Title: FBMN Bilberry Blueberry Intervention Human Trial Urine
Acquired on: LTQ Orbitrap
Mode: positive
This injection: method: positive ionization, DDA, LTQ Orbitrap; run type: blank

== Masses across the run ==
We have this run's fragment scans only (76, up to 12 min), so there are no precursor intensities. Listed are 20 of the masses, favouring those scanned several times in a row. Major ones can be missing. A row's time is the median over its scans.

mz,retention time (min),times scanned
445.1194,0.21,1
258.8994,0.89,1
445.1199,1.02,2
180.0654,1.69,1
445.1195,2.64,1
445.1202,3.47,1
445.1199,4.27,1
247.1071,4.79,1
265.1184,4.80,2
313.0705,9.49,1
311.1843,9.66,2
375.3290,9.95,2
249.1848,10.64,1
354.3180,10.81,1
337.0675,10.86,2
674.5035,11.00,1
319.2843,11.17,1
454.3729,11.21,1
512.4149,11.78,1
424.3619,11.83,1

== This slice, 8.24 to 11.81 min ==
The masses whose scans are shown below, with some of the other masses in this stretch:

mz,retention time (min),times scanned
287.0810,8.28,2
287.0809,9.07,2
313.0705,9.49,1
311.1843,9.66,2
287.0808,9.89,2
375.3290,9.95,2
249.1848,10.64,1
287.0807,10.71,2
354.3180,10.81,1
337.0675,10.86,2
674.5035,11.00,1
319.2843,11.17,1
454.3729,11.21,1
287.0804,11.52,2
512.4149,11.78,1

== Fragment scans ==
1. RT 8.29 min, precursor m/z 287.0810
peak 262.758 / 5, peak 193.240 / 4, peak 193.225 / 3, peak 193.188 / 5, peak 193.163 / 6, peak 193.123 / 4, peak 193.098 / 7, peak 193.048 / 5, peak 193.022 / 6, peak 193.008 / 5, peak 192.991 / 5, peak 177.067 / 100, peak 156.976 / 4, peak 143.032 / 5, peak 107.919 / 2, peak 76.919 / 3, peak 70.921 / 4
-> Tentative composition C9H21O6P2+. A better scan would help confirm this.
Candidates for C9H20O6P2 [M+H]+, with the chance of each: 0.24 CCC1(COP(C)(=O)OC)COP(C)(=O)OC1 | 0.76 none of these
Peak assignments: 177.067 = C7H14O3P+ | 193.098 = C8H18O3P+

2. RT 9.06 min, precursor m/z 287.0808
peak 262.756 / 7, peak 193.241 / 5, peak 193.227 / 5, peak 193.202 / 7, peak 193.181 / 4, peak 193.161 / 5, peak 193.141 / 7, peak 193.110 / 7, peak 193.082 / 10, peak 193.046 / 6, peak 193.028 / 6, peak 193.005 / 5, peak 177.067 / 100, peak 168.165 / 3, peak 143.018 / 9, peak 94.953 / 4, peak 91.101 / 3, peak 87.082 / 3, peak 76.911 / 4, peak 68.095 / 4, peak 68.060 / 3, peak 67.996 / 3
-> Tentative composition C9H21O6P2+. A better scan would help confirm this.
Candidates for C9H20O6P2 [M+H]+, with the chance of each: 0.25 CCC1(COP(C)(=O)OC)COP(C)(=O)OC1 | 0.75 none of these
Peak assignments: 177.067 = C7H14O3P+

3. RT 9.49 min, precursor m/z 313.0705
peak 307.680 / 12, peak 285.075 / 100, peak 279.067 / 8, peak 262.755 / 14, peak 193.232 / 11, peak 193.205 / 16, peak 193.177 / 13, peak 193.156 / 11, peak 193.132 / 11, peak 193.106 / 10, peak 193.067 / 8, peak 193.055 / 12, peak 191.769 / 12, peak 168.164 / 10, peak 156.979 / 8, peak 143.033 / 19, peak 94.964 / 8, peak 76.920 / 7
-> Likely formula C17H12O6 ([M+H]+, ion C17H13O6+). Some main peaks are unassigned, so the spectrum may be mixed.

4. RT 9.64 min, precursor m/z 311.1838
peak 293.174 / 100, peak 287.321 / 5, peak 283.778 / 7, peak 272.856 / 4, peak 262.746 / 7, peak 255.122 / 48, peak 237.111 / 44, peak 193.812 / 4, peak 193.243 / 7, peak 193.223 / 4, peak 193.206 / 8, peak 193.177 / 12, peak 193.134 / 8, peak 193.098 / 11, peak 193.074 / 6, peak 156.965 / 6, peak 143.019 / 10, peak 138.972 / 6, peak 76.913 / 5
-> Likely formula C17H26O5 ([M+H]+, ion C17H27O5+). A better scan would help confirm this.
Peak assignments: 237.111 = C13H17O4+ | 255.122 = C13H19O5+ | 293.174 = C17H25O4+

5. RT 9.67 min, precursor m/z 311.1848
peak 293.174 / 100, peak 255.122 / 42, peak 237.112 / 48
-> Likely formula C17H26O5 ([M+H]+, ion C17H27O5+).
Peak assignments: 237.112 = C13H17O4+ | 255.122 = C13H19O5+ | 293.174 = C17H25O4+

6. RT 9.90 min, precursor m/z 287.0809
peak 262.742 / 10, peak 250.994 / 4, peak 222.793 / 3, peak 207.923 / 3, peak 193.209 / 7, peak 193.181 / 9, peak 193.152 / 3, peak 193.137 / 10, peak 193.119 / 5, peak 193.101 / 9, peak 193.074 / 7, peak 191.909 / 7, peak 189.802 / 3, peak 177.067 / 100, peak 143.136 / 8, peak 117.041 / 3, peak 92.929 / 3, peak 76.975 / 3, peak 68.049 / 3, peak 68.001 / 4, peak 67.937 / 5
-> Tentative composition C9H21O6P2+. A better scan would help confirm this.
Candidates for C9H20O6P2 [M+H]+, with the chance of each: 0.29 CCC1(COP(C)(=O)OC)COP(C)(=O)OC1 | 0.71 none of these
Peak assignments: 177.067 = C7H14O3P+

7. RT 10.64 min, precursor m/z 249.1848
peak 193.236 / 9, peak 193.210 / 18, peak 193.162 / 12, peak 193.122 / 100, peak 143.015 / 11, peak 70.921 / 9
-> Likely formula C16H24O2 ([M+H]+, ion C16H25O2+).
Candidates for C16H24O2 [M+H]+, with the chance of each: 0.12 3',5'-Bis(tert-butyl)-4'-hydroxyacetophenone, CC(=O)c1cc(C(C)(C)C)c(O)c(C(C)(C)C)c1 | 0.88 none of these
Peak assignments: 193.122 = C12H17O2+

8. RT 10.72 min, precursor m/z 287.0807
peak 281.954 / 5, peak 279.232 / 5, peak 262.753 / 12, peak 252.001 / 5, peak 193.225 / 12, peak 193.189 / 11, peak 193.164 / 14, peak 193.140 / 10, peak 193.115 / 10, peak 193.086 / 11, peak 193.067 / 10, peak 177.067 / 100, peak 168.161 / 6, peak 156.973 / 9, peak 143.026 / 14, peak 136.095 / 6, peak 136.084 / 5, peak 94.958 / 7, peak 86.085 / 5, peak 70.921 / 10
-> Tentative composition C9H21O6P2+.
Candidates for C9H20O6P2 [M+H]+, with the chance of each: 0.44 CCC1(COP(C)(=O)OC)COP(C)(=O)OC1 | 0.56 none of these
Peak assignments: 177.067 = C7H14O3P+

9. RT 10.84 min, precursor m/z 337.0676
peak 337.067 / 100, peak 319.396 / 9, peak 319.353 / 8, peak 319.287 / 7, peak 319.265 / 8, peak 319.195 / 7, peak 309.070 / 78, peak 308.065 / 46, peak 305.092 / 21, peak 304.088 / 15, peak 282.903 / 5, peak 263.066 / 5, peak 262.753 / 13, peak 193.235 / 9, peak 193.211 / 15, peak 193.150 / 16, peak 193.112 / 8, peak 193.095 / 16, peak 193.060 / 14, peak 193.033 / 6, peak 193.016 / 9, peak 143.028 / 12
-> Tentative composition C23H13OS+. A better scan would help confirm this.

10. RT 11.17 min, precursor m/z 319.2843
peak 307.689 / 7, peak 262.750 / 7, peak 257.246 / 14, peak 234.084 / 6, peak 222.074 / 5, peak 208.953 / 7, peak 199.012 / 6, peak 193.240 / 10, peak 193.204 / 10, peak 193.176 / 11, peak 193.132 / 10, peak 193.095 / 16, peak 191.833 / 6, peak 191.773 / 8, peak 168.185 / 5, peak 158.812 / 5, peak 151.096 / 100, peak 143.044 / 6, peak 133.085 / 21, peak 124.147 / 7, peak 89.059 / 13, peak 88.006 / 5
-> Likely formula C18H38O4 ([M+H]+, ion C18H39O4+).
Candidates for C18H38O4 [M+H]+, with the chance of each: 0.16 Triethylene Glycol Monododecyl Ether, CCCCCCCCCCCCOCCOCCOCCO | 0.84 none of these
Peak assignments: 151.096 = C6H15O4+ | 257.246 = C16H33O2+

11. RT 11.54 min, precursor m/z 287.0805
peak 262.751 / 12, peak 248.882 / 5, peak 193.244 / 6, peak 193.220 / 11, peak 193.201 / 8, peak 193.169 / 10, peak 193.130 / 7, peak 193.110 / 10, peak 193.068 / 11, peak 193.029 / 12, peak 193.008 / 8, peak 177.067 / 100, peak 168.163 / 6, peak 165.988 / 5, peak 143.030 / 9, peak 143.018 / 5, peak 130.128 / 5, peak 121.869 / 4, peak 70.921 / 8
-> Likely formula C9H20O6P2 ([M+H]+, ion C9H21O6P2+).
Candidates for C9H20O6P2 [M+H]+, with the chance of each: 0.44 CCC1(COP(C)(=O)OC)COP(C)(=O)OC1 | 0.56 none of these
Peak assignments: 177.067 = C7H14O3P+

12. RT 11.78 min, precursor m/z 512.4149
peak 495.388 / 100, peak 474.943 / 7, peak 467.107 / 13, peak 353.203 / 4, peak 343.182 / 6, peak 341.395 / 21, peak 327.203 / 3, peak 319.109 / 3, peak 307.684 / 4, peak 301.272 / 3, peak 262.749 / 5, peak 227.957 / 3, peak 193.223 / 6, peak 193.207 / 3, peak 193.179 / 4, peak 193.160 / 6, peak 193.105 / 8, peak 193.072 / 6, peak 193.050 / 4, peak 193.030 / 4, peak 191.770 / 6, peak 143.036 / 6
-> Neutral losses: NH3 to 495.388. Formula: undetermined. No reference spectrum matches.

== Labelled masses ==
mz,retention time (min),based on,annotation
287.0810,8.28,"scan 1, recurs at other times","tentatively C9H21O6P2+ (perhaps background, or a peak's tail)"
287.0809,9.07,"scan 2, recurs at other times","tentatively C9H21O6P2+ (perhaps background, or a peak's tail)"
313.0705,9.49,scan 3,probably C17H12O6 [M+H]+ (the spectrum may be mixed)
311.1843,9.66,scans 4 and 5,probably C17H26O5 [M+H]+
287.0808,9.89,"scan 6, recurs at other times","tentatively C9H21O6P2+ (perhaps background, or a peak's tail)"
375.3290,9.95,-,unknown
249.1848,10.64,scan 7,probably C16H24O2 [M+H]+
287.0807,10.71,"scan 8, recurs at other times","tentatively C9H21O6P2+ (perhaps background, or a peak's tail)"
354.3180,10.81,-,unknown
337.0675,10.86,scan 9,tentatively C23H13OS+
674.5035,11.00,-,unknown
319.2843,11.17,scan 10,probably C18H38O4 [M+H]+
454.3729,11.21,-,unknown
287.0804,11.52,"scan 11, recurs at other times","probably C9H20O6P2 [M+H]+ (perhaps background, or a peak's tail)"
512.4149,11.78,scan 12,unknown